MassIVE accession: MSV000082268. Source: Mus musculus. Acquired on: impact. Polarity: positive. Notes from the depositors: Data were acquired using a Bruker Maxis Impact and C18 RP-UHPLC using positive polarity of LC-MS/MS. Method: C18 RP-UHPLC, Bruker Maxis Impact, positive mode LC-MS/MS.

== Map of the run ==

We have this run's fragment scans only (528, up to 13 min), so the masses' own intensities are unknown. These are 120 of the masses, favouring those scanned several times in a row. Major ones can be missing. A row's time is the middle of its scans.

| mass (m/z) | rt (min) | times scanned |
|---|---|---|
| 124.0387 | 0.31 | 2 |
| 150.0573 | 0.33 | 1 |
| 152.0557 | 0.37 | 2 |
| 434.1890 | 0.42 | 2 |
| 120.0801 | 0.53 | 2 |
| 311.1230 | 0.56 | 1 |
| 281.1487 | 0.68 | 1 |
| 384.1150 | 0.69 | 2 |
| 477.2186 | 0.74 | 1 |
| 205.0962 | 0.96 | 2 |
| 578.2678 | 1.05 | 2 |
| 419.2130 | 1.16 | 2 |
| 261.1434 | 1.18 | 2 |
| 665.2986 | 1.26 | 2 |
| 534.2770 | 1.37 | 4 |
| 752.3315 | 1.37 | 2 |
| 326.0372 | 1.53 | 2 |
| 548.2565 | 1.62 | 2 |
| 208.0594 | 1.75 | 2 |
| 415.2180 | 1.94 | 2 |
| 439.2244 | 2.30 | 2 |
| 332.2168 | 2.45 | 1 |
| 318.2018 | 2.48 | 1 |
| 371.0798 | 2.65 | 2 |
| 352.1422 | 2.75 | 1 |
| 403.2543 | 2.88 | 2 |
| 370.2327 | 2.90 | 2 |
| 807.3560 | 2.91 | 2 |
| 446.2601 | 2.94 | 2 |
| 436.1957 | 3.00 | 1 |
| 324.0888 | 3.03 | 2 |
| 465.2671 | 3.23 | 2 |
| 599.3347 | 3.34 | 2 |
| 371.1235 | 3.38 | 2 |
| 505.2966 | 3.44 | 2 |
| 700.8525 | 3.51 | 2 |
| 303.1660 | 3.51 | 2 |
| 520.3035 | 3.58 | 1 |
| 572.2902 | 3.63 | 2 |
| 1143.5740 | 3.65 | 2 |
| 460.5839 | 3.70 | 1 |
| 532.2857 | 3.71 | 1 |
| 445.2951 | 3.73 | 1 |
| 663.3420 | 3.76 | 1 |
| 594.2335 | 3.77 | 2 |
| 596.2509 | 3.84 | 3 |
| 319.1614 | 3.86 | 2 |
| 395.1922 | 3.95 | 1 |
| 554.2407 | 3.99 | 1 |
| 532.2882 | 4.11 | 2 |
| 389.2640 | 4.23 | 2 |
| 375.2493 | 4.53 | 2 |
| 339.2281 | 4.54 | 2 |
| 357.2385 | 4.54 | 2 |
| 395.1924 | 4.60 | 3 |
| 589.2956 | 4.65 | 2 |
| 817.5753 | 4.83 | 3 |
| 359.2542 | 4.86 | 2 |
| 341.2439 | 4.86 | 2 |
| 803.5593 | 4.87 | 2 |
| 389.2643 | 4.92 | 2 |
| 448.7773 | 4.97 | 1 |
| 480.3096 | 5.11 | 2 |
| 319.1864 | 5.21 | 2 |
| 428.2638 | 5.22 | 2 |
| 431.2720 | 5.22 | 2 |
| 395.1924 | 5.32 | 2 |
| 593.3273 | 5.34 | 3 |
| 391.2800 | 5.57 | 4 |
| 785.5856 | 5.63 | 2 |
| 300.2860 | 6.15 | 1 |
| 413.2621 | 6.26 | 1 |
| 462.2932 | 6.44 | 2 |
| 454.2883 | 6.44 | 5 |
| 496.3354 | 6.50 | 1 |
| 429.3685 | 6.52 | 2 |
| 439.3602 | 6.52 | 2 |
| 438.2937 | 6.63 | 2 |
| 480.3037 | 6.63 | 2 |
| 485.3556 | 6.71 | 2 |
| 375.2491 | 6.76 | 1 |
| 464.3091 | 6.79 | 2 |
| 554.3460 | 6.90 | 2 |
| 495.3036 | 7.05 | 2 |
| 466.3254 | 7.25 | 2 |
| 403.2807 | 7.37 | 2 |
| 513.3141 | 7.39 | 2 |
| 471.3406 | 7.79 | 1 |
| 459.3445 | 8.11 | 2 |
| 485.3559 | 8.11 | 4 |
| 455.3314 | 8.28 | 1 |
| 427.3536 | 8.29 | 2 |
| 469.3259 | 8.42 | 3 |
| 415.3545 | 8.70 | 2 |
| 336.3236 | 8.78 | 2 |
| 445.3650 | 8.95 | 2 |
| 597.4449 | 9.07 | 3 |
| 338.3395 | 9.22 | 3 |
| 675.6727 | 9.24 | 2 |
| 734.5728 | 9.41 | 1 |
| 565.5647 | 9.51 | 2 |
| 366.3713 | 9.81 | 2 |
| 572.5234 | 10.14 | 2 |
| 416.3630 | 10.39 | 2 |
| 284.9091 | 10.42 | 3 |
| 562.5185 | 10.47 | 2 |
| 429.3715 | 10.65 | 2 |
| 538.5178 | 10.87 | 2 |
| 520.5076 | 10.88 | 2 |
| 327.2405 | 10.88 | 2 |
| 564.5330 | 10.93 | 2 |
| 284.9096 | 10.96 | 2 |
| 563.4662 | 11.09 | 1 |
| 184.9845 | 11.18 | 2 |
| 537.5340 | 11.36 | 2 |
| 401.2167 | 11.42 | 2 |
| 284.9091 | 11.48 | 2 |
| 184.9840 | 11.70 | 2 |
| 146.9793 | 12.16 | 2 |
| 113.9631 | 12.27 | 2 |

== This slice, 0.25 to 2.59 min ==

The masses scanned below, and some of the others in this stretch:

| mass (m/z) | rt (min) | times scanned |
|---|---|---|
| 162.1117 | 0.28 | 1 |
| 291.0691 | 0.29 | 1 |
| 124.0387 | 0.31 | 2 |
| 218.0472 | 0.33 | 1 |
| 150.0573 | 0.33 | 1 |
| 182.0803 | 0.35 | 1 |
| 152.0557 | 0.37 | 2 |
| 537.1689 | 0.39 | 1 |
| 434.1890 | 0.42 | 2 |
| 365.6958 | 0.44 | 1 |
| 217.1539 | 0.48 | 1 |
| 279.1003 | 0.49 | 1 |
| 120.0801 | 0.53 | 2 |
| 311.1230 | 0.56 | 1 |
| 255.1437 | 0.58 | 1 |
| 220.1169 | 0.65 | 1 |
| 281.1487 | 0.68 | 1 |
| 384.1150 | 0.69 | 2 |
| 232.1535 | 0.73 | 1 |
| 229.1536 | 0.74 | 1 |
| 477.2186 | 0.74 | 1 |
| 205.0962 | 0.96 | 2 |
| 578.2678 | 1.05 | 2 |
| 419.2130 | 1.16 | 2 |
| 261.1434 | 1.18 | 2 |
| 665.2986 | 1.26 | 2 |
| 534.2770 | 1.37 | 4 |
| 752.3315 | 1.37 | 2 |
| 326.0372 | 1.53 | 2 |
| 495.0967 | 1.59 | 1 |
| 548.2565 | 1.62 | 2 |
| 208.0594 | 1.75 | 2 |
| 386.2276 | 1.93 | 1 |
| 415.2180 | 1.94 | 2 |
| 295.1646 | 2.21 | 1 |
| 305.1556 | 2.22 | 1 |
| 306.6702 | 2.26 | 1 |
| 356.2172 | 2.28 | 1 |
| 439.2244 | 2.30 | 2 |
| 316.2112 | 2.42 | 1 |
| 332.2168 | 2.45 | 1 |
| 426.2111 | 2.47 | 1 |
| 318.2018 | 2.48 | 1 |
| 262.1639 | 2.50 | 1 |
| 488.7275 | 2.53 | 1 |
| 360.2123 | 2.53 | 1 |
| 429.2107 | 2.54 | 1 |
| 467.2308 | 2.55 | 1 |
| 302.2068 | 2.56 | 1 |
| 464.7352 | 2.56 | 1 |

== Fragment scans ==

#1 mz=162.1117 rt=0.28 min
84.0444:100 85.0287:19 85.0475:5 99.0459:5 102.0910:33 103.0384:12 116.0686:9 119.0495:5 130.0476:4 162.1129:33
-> Composition C7H16NO3+; not identified further. (p = 1.00).
Peaks:
- 162.1129 = C7H16NO3+ (precursor)
- 116.0686 = C5H10NO2+ loss of C2H6O
- 103.0384 = C4H7O3+ loss of C3H9N
- 102.0910 = C5H12NO+ loss of C2H4O2
- 85.0287 = C4H5O2+
- 84.0444 = C4H6NO+
Ranked candidates for C7H16NO3 [M]+:
- Carnitine, C[N+](C)(C)CC(O)CC(=O)O, p=0.24
- other, p=0.76

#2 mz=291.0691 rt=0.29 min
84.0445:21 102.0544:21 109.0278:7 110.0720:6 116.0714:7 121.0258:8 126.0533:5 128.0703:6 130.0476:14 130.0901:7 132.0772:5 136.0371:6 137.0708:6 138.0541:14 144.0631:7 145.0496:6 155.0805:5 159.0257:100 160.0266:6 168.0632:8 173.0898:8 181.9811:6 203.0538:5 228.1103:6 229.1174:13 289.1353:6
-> [M+Na]+ of C10H12N4O5; best candidate, uncertain: Inosine, O=c1nc[nH]c2c1ncn2C1OC(CO)C(O)C1O. This ion alone may not settle the call. (p = 0.58).
Peaks:
- 155.0805 = C7H11N2O2+
- 138.0541 = C7H8NO2+
- 137.0708 = C7H9N2O+
- 128.0703 = C6H10NO2+
- 121.0258 = C5H6NaO2+
- 116.0714 = C5H10NO2+
- 109.0278 = C6H5O2+
- 102.0544 = C4H8NO2+
- 84.0445 = C4H6NO+

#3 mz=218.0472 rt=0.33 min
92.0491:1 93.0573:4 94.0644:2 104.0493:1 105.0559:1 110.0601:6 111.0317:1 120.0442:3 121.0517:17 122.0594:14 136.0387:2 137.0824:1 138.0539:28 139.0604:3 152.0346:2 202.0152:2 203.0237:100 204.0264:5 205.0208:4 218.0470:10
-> C8H12NO4S+; most likely C8H11NO4S as [M+H]+. No structure assigned. (p = 0.99).
Peaks:
- 218.0470 = C8H12NO4S+ (precursor)
- 138.0539 = C7H8NO2+ loss of CH4O2S
- 122.0594 = C7H8NO+ loss of CH4O3S
- 110.0601 = C6H8NO+
Ranked candidates for C8H11NO4S [M+H]+:
- 4-amino-5-methoxy-2-methylbenzenesulfonic acid, COc1cc(S(=O)(=O)O)c(C)cc1N, p=0.28
- 4-methoxy-3-(methylamino)benzenesulfonic acid, CNc1cc(S(=O)(=O)O)ccc1OC, p=0.08
- other, p=0.64

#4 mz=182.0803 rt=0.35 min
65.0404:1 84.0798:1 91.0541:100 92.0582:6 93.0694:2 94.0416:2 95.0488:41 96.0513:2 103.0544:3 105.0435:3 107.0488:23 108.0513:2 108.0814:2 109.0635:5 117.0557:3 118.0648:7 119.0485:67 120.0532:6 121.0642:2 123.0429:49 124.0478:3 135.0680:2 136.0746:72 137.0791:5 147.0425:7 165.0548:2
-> Neutral formula C9H11NO3 ([M+H]+); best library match Tyrosine, SMILES NC(Cc1ccc(O)cc1)C(=O)O. Compound class: Carboxylic acids and derivatives.
Peaks:
- 165.0548 = C9H9O3+ loss of NH3
- 147.0425 = C9H7O2+ loss of H2O + NH3
- 136.0746 = C8H10NO+ tyrosine immonium
- 123.0429 = C7H7O2+ loss of C2H5NO
- 121.0642 = C8H9O+ loss of CH3NO2
- 119.0485 = C8H7O+ loss of CH5NO2
- 118.0648 = C8H8N+ loss of CH2O2 + H2O
- 117.0557 = C5H9O3+ loss of C4H3N
- 109.0635 = C7H9O+ (*Cc1ccc(O)cc1)
- 107.0488 = C7H7O+ hydroxybenzyl
- 103.0544 = C8H7+ loss of CH5NO3
- 95.0488 = C6H7O+ (*c1ccc(O)cc1)
- 93.0694 = C7H9+ loss of C2H3NO3
- 91.0541 = C7H7+ benzyl/tropylium

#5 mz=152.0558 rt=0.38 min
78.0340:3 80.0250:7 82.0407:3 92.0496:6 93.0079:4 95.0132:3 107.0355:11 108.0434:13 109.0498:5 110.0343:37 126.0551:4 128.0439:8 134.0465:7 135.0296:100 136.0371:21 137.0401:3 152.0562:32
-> C5H5N5O, [M+H]+: guanine or an isomer (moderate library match). Nc1nc(O)c2[nH]cnc2n1 Alternative with the same formula: Isoguanine (Nc1nc(=O)[nH]c2nc[nH]c12). Compound class: Organoheterocyclic compounds / Imidazopyrimidines.
Peaks:
- 152.0562 = C5H6N5O+ (precursor)
- 135.0296 = C5H3N4O+ loss of NH3
- 134.0465 = C5H4N5+ loss of H2O
- 110.0343 = C4H4N3O+ loss of CH2N2
- 109.0498 = C4H5N4+ loss of HNCO

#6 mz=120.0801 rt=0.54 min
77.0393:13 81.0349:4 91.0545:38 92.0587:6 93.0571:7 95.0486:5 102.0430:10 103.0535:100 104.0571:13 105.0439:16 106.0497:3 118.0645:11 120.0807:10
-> Composition C8H10N+; not identified further. May be an in-source fragment. (p = 1.00).
Peaks:
- 120.0807 = C8H10N+ (precursor)
- 103.0535 = C8H7+ loss of NH3
- 91.0545 = C7H7+ loss of CH3N
- 77.0393 = C6H5+ loss of C2H5N

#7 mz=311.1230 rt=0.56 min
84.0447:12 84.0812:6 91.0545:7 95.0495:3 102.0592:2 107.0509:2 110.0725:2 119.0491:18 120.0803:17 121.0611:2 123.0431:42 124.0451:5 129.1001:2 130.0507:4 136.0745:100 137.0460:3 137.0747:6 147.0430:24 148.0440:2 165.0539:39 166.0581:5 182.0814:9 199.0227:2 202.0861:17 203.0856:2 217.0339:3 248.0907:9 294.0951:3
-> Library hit: Glutamyltyrosine; C14H18N2O6; [M+H]+; NC(CCC(=O)NC(Cc1ccc(O)cc1)C(=O)O)C(=O)O. (Organic acids and derivatives / Carboxylic acids and derivatives).
Peaks:
- 294.0951 = C14H16NO6+ loss of NH3
- 248.0907 = C13H14NO4+ loss of CH5NO2
- 202.0861 = C12H12NO2+
- 182.0814 = C9H12NO3+ (*NC(Cc1ccc(O)cc1)C(=O)O)
- 165.0539 = C9H9O3+ (*C(Cc1ccc(O)cc1)C(=O)O)
- 147.0430 = C9H7O2+
- 136.0745 = C8H10NO+ tyrosine immonium
- 130.0507 = C5H8NO3+ (*C(=O)CCC(N)C(=O)O)
- 123.0431 = C7H7O2+
- 119.0491 = C8H7O+
- 95.0495 = C6H7O+ (*c1ccc(O)cc1)
- 91.0545 = C7H7+ benzyl/tropylium
- 84.0447 = C4H6NO+

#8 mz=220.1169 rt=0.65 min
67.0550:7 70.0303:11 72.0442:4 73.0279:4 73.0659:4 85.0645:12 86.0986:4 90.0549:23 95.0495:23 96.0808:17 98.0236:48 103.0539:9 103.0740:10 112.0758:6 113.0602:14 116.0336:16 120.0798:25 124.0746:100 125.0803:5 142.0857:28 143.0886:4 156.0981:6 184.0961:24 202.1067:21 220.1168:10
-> [M+H]+ of C9H17NO5. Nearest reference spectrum pantothenic acid, CC(C)(CO)C(O)C(=O)NCCC(=O)O; the fit is partial, so an isomer is as likely. (Organic oxygen compounds > Organooxygen compounds).
Peaks:
- 220.1168 = C9H18NO5+ (precursor)
- 202.1067 = C9H16NO4+ loss of H2O
- 184.0961 = C9H14NO3+ loss of 2 H2O
- 142.0857 = C7H12NO2+ loss of C2H6O3
- 124.0746 = C7H10NO+
- 116.0336 = C4H6NO3+
- 113.0602 = C6H9O2+
- 112.0758 = C6H10NO+
- 103.0740 = C5H11O2+
- 98.0236 = C4H4NO2+
- 96.0808 = C6H10N+
- 95.0495 = C6H7O+
- 90.0549 = C3H8NO2+
- 85.0645 = C5H9O+
- 73.0279 = C3H5O2+
- 72.0442 = C3H6NO+
- 67.0550 = C5H7+

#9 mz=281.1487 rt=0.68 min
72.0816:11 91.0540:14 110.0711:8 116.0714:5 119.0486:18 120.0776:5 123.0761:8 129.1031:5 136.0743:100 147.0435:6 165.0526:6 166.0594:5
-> Tentative: Tyrosyl-Valine (C14H20N2O4, [M+H]+), CC(C)C(NC(=O)C(N)Cc1ccc(O)cc1)C(=O)O, or a close isomer. (Organic acids and derivatives / Carboxylic acids and derivatives).
Peaks:
- 165.0526 = C9H9O3+
- 136.0743 = C8H10NO+
- 123.0761 = C3H11N2O3+
- 119.0486 = C8H7O+
- 116.0714 = C5H10NO2+
- 91.0540 = C7H7+
- 72.0816 = C4H10N+

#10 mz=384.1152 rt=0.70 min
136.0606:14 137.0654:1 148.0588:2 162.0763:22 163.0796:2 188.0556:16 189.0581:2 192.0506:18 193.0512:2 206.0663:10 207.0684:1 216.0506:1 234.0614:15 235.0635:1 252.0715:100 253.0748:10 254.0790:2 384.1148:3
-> Neutral formula C14H17N5O8 ([M+H]+); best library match S-N6-succinyladenosine, SMILES c12ncn(C3OC(CO)C(O)C3O)c1ncnc2NC(CC(=O)O)C(=O)O. Compound class: Nucleosides, nucleotides, and analogues / Purine nucleosides.
Peaks:
- 384.1148 = C14H18N5O8+ (precursor)
- 252.0715 = C9H10N5O4+ (*n1cnc2c(NC(CC(=O)O)C(=O)O)ncnc21)
- 148.0588 = C5H10NO4+

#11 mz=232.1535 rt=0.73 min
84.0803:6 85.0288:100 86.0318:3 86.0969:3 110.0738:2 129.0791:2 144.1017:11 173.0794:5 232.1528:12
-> Fragments are those of a acylcarnitine. Mass fits CAR 4:0, C11H21NO4, as [M+H]+. The spectrum gives chain length, not branching or attachment site.
Peaks:
- 232.1528 = C11H22NO4+ (precursor)
- 173.0794 = C8H13O4+ loss of C3H9N
- 144.1017 = C7H14NO2+ loss of C4H8O2
- 85.0288 = C4H5O2+
- 84.0803 = C5H10N+

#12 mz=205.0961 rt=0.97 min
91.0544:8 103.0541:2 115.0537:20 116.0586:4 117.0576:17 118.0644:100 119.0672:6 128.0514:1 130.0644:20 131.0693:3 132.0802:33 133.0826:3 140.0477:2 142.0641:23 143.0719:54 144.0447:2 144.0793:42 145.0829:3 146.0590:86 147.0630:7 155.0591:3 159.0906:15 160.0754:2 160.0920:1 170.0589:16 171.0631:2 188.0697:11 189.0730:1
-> Level 2: Tryptophan | C11H12N2O2 | [M+H]+ | [nH]1cc(CC(N)C(=O)O)c2ccccc12. Belongs to Organoheterocyclic compounds > Indoles and derivatives.
Peaks:
- 188.0697 = C11H10NO2+ loss of NH3
- 170.0589 = C11H8NO+ loss of H2O + NH3
- 159.0906 = C10H11N2+ tryptophan immonium
- 146.0590 = C9H8NO+ loss of C2H5NO
- 144.0793 = C10H10N+ loss of CH3NO2
- 142.0641 = C10H8N+ loss of CH5NO2
- 132.0802 = C9H10N+ (*Cc1c[nH]c2ccccc12)
- 130.0644 = C9H8N+ indolylmethyl (quinolinium)
- 118.0644 = C8H8N+ (*c1c[nH]c2ccccc12)
- 115.0537 = C9H7+ loss of C2H6N2O2
- 91.0544 = C7H7+

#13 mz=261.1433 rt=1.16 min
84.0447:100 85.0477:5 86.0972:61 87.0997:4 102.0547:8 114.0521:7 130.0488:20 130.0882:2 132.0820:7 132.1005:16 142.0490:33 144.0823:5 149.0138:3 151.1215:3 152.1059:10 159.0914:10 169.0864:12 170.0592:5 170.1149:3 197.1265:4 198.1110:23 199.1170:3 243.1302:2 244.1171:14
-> [M+H]+ of C11H20N2O5: gamma-Glutamylleucine, CC(C)CC(NC(=O)CCC(N)C(=O)O)C(=O)O, or an isomer much like it. (p = 0.91). Likely class: Carboxylic acids and derivatives.
Peaks:
- 244.1171 = C11H18NO5+ loss of NH3
- 198.1110 = C10H16NO3+ loss of CH5NO2
- 197.1265 = C10H17N2O2+ loss of CH2O2 + H2O
- 169.0864 = C9H13O3+ loss of C2H8N2O2
- 159.0914 = C10H11N2+
- 152.1059 = C9H14NO+
- 142.0490 = C6H8NO3+
- 132.1005 = C6H14NO2+
- 130.0488 = C5H8NO3+
- 102.0547 = C4H8NO2+
- 86.0972 = C5H12N+
- 84.0447 = C4H6NO+
Ranked candidates for C11H20N2O5 [M+H]+:
- gamma-Glutamylleucine, CC(C)CC(NC(=O)CCC(N)C(=O)O)C(=O)O, p=0.48
- gamma-Glu-Ile, CCC(C)C(NC(=O)CCC(N)C(=O)O)C(=O)O, p=0.05
- CC(C)CC(NC(CCC(N)=O)C(=O)O)C(=O)O, p=0.04
- Glu-Leu, CC(C)CC(NC(=O)C(N)CCC(=O)O)C(=O)O, p=0.03
- other, p=0.40

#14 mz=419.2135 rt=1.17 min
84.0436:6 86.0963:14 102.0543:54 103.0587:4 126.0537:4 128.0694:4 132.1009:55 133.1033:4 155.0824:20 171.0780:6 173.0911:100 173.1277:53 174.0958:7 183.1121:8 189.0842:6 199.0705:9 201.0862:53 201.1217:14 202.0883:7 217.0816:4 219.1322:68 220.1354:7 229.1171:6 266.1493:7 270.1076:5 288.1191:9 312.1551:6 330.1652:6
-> C17H31N4O8+; most likely C17H30N4O8 as [M+H]+. No structure assigned. (p = 1.00). Likely class: Polypeptides.
Peaks:
- 330.1652 = C14H24N3O6+ loss of C3H7NO2
- 312.1551 = C14H22N3O5+
- 270.1076 = C11H16N3O5+
- 266.1493 = C13H20N3O3+
- 229.1171 = C10H17N2O4+
- 219.1322 = C9H19N2O4+
- 217.0816 = C8H13N2O5+
- 201.1217 = C9H17N2O3+
- 201.0862 = C8H13N2O4+
- 199.0705 = C8H11N2O4+
- 189.0842 = C7H13N2O4+
- 183.1121 = C9H15N2O2+
- 173.1277 = C8H17N2O2+
- 173.0911 = C7H13N2O3+
- 155.0824 = C7H11N2O2+
- 132.1009 = C6H14NO2+
- 128.0694 = C6H10NO2+
- 102.0543 = C4H8NO2+
- 86.0963 = C5H12N+
- 84.0436 = C4H6NO+
Ranked candidates for C17H30N4O8 [M+H]+:
- CC(C)CC(NC(=O)C(CO)NC(=O)C(CCC(=O)O)NC(=O)C(C)N)C(=O)O (in silico), p=0.13
- CCC(C)C(NC(=O)C(CO)NC(=O)C(CCC(=O)O)NC(=O)C(C)N)C(=O)O (in silico), p=0.04
- other, p=0.83

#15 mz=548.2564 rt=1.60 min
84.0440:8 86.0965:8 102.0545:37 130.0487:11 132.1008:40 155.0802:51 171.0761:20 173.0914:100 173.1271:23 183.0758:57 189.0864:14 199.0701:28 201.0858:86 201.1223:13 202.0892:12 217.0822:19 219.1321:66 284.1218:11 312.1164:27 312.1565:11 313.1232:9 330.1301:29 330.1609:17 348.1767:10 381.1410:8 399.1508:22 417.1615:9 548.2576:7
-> C22H38N5O11+; most likely C22H37N5O11 as [M+H]+. No structure assigned. (p = 0.97). Likely class: Polypeptides.
Peaks:
- 548.2576 = C22H38N5O11+ (precursor)
- 330.1301 = C13H20N3O7+
- 284.1218 = C12H18N3O5+
- 219.1321 = C9H19N2O4+
- 217.0822 = C8H13N2O5+
- 201.1223 = C9H17N2O3+
- 201.0858 = C8H13N2O4+
- 199.0701 = C8H11N2O4+
- 189.0864 = C7H13N2O4+
- 183.0758 = C8H11N2O3+
- 173.1271 = C8H17N2O2+
- 173.0914 = C7H13N2O3+
- 171.0761 = C7H11N2O3+
- 155.0802 = C7H11N2O2+
- 132.1008 = C6H14NO2+
- 130.0487 = C5H8NO3+
- 102.0545 = C4H8NO2+
- 86.0965 = C5H12N+
- 84.0440 = C4H6NO+

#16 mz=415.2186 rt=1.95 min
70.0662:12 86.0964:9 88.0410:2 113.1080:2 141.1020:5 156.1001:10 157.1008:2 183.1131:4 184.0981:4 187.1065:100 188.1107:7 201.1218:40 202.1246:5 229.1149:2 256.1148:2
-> C18H31N4O7+; most likely C18H30N4O7 as [M+H]+. No structure assigned. (p = 0.99). Likely class: Polypeptides.
Peaks:
- 201.1218 = C9H17N2O3+
- 187.1065 = C8H15N2O3+
- 156.1001 = C8H14NO2+
- 141.1020 = C7H13N2O+
- 86.0964 = C5H12N+
- 70.0662 = C4H8N+
Ranked candidates for C18H30N4O7 [M+H]+:
- CCC(C)C(NC(=O)C(N)CC(=O)O)C(=O)N1CCCC1C(=O)NC(C)C(=O)O (in silico), p=0.08
- CC(C)CC(NC(=O)C(N)CC(=O)O)C(=O)N1CCCC1C(=O)NC(C)C(=O)O (in silico), p=0.04
- other, p=0.88

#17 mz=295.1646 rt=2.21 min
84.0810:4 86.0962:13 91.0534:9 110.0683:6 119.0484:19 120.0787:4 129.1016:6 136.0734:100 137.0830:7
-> [M+H]+ of C15H22N2O4: H-Tyr-Leu-OH, CC(C)CC(NC(=O)C(N)Cc1ccc(O)cc1)C(=O)O, or an isomer much like it. (p = 0.94). Likely class: Carboxylic acids and derivatives.
Peaks:
- 136.0734 = C8H10NO+
- 129.1016 = C6H13N2O+
- 119.0484 = C8H7O+
- 91.0534 = C7H7+
- 86.0962 = C5H12N+
- 84.0810 = C5H10N+
Ranked candidates for C15H22N2O4 [M+H]+:
- H-Tyr-Leu-OH, CC(C)CC(NC(=O)C(N)Cc1ccc(O)cc1)C(=O)O, p=0.40
- H-Tyr-Ile-OH, CCC(C)C(NC(=O)C(N)Cc1ccc(O)cc1)C(=O)O, p=0.09
- other, p=0.51

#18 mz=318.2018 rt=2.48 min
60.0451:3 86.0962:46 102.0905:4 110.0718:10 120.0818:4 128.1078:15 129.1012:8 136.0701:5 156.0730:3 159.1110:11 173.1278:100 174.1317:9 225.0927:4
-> C14H28N3O5+; most likely C14H27N3O5 as [M+H]+. No structure assigned. (p = 0.95). Likely class: Carboxylic acids and derivatives.
Peaks:
- 173.1278 = C8H17N2O2+
- 159.1110 = C7H15N2O2+
- 136.0701 = C3H10N3O3+
- 129.1012 = C6H13N2O+
- 128.1078 = C7H14NO+
- 120.0818 = C8H10N+
- 86.0962 = C5H12N+
Ranked candidates for C14H27N3O5 [M+H]+:
- Ser-Leu-Val, CC(C)CC(NC(=O)C(N)CO)C(=O)NC(C(=O)O)C(C)C, p=0.19
- Ser-Ile-Val, CCC(C)C(NC(=O)C(N)CO)C(=O)NC(C(=O)O)C(C)C, p=0.11
- other, p=0.70

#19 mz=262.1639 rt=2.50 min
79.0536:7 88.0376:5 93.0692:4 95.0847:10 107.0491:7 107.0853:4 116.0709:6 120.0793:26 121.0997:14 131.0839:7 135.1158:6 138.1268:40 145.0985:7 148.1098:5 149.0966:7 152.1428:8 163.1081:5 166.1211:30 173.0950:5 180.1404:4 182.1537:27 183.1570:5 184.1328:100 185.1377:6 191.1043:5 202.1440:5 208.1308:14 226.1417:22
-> C12H24NO5+; most likely C12H23NO5 as [M+H]+. No structure assigned. (p = 0.99).
Peaks:
- 226.1417 = C12H20NO3+ loss of 2 H2O
- 208.1308 = C12H18NO2+ loss of 3 H2O
- 202.1440 = C10H20NO3+ loss of C2H4O2
- 191.1043 = C12H15O2+
- 184.1328 = C10H18NO2+ loss of C2H6O3
- 182.1537 = C11H20NO+ loss of CH4O4
- 173.0950 = C12H13O+
- 166.1211 = C10H16NO+
- 152.1428 = C10H18N+
- 149.0966 = C10H13O+
- 148.1098 = C10H14N+
- 138.1268 = C9H16N+
- 135.1158 = C10H15+
- 131.0839 = C10H11+
- 121.0997 = C9H13+
- 120.0793 = C8H10N+
- 116.0709 = C5H10NO2+
- 107.0853 = C8H11+
- 107.0491 = C7H7O+
- 95.0847 = C7H11+
- 93.0692 = C7H9+
- 88.0376 = C3H6NO2+
- 79.0536 = C6H7+

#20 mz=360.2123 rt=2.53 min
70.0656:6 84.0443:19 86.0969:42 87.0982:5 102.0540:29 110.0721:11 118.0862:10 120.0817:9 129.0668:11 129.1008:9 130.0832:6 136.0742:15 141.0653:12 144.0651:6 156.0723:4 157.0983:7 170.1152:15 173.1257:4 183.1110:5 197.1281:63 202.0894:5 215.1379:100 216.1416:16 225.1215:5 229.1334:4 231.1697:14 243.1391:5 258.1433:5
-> C16H30N3O6+; most likely C16H29N3O6 as [M+H]+. No structure assigned. (p = 0.90).
Peaks:
- 258.1433 = C11H20N3O4+
- 231.1697 = C11H23N2O3+
- 229.1334 = C14H17N2O+
- 225.1215 = C11H17N2O3+
- 215.1379 = C10H19N2O3+
- 197.1281 = C10H17N2O2+
- 183.1110 = C9H15N2O2+
- 173.1257 = C8H17N2O2+
- 170.1152 = C9H16NO2+
- 144.0651 = C6H10NO3+
- 141.0653 = C6H9N2O2+
- 136.0742 = C8H10NO+
- 129.1008 = C6H13N2O+
- 129.0668 = C5H9N2O2+
- 120.0817 = C8H10N+
- 118.0862 = C5H12NO2+
- 102.0540 = C4H8NO2+
- 86.0969 = C5H12N+
- 84.0443 = C4H6NO+
- 70.0656 = C4H8N+
Ranked candidates for C16H29N3O6 [M+H]+:
- Glu-Val-Leu, CC(C)CC(NC(=O)C(NC(=O)C(N)CCC(=O)O)C(C)C)C(=O)O, p=0.10
- Glu-Leu-Val, CC(C)CC(NC(=O)C(N)CCC(=O)O)C(=O)NC(C(=O)O)C(C)C, p=0.09
- Glu-Val-Ile, CCC(C)C(NC(=O)C(NC(=O)C(N)CCC(=O)O)C(C)C)C(=O)O, p=0.04
- Glu-Ile-Val, CCC(C)C(NC(=O)C(N)CCC(=O)O)C(=O)NC(C(=O)O)C(C)C, p=0.04
- other, p=0.73

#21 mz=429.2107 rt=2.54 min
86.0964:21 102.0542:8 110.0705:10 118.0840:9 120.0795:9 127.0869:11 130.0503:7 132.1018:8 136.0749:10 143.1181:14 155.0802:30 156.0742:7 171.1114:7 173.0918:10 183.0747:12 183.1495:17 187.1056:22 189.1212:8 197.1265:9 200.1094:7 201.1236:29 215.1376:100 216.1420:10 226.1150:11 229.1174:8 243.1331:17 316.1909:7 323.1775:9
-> Ion formula probably C22H29N4O5+. The call may need more than this one scan. (p = 0.63).
Peaks:
- 316.1909 = C19H26NO3+
- 243.1331 = C11H19N2O4+
- 229.1174 = C10H17N2O4+
- 226.1150 = C10H16N3O3+
- 215.1376 = C10H19N2O3+
- 201.1236 = C9H17N2O3+
- 197.1265 = C10H17N2O2+
- 189.1212 = C8H17N2O3+
- 187.1056 = C8H15N2O3+
- 183.1495 = C10H19N2O+
- 183.0747 = C8H11N2O3+
- 173.0918 = C7H13N2O3+
- 171.1114 = C8H15N2O2+
- 156.0742 = C6H10N3O2+
- 155.0802 = C7H11N2O2+
- 143.1181 = C7H15N2O+
- 136.0749 = C8H10NO+
- 132.1018 = C6H14NO2+
- 130.0503 = C5H8NO3+
- 127.0869 = C6H11N2O+
- 120.0795 = C8H10N+
- 110.0705 = C5H8N3+
- 102.0542 = C4H8NO2+
- 86.0964 = C5H12N+

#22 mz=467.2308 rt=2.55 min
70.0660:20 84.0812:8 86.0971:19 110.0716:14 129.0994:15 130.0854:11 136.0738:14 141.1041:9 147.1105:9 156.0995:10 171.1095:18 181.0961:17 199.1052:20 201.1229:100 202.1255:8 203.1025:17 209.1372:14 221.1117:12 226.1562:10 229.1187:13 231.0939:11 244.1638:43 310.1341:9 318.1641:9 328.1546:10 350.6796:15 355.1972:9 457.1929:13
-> Low-mass fragments fit 147.1105 C6H15N2O2+, 86.0971 C5H12N+, 84.0812 C5H10N+, 70.0660 C4H8N+. Possible markers: 86.0971 (leucine or isoleucine immonium), 70.0660 (proline immonium).

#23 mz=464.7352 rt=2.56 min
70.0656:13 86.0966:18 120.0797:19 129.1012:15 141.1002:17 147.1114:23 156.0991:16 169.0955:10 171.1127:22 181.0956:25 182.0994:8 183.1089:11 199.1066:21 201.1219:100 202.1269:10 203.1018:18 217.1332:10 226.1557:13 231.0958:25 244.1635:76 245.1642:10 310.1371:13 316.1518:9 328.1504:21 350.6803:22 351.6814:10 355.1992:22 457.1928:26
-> Low-mass fragments fit 86.0966 C5H12N+, 70.0656 C4H8N+. Possible markers: 86.0966 (leucine or isoleucine immonium).

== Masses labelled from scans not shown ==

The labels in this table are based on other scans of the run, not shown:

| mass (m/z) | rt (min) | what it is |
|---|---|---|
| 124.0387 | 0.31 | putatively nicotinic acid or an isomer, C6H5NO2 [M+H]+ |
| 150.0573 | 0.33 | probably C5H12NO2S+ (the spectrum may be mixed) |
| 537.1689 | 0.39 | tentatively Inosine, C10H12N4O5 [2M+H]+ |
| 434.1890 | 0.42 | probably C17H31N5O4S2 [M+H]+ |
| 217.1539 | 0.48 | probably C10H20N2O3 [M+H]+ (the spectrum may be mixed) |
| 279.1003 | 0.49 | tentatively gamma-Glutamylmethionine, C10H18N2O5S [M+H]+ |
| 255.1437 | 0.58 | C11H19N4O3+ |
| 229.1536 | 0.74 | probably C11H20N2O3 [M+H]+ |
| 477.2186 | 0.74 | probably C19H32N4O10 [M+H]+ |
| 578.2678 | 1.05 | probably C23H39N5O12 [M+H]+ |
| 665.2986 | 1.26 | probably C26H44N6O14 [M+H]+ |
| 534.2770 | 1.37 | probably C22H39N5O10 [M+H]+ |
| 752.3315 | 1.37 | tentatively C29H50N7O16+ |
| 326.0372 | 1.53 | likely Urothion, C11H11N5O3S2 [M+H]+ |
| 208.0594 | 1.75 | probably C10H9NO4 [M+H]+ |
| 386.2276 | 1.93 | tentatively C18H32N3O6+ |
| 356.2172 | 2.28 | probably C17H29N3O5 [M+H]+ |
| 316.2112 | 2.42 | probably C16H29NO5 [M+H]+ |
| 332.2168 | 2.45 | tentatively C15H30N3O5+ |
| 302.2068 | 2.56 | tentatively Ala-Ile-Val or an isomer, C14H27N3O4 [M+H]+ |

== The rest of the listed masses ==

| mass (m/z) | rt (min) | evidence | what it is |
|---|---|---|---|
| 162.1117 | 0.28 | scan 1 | C7H16NO3+ |
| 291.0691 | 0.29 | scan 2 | tentatively Inosine, C10H12N4O5 [M+Na]+ |
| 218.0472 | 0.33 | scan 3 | probably C8H11NO4S [M+H]+ |
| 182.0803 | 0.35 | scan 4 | putatively Tyrosine, C9H11NO3 [M+H]+ |
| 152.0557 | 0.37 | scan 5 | tentatively guanine or an isomer, C5H5N5O [M+H]+ |
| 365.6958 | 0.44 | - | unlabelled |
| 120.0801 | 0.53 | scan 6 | C8H10N+ |
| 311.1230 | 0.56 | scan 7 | putatively Glutamyltyrosine, C14H18N2O6 [M+H]+ |
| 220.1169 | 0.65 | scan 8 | tentatively pantothenic acid or an isomer, C9H17NO5 [M+H]+ |
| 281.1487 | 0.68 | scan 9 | tentatively Tyrosyl-Valine or an isomer, C14H20N2O4 [M+H]+ |
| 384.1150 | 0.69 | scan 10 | putatively S-N6-succinyladenosine, C14H17N5O8 [M+H]+ |
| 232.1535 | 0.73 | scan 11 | CAR 4:0, C11H21NO4 [M+H]+ |
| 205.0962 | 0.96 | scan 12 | putatively Tryptophan, C11H12N2O2 [M+H]+ |
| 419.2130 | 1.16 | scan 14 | probably C17H30N4O8 [M+H]+ |
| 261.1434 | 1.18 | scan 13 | gamma-Glutamylleucine or an isomer, C11H20N2O5 [M+H]+ |
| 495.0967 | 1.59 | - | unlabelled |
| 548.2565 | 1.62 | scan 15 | probably C22H37N5O11 [M+H]+ |
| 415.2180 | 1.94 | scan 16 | probably C18H30N4O7 [M+H]+ |
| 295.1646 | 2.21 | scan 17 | H-Tyr-Leu-OH or an isomer, C15H22N2O4 [M+H]+ |
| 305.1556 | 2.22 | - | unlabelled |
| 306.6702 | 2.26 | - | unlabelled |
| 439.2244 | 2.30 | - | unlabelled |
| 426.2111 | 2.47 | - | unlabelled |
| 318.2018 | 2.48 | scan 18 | probably C14H27N3O5 [M+H]+ |
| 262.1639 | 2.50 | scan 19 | probably C12H23NO5 [M+H]+ |
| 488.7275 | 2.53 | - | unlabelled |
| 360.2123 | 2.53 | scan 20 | probably C16H29N3O6 [M+H]+ |
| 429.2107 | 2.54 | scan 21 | tentatively C22H29N4O5+ |
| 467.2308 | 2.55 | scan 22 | unlabelled |
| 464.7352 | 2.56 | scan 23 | unlabelled |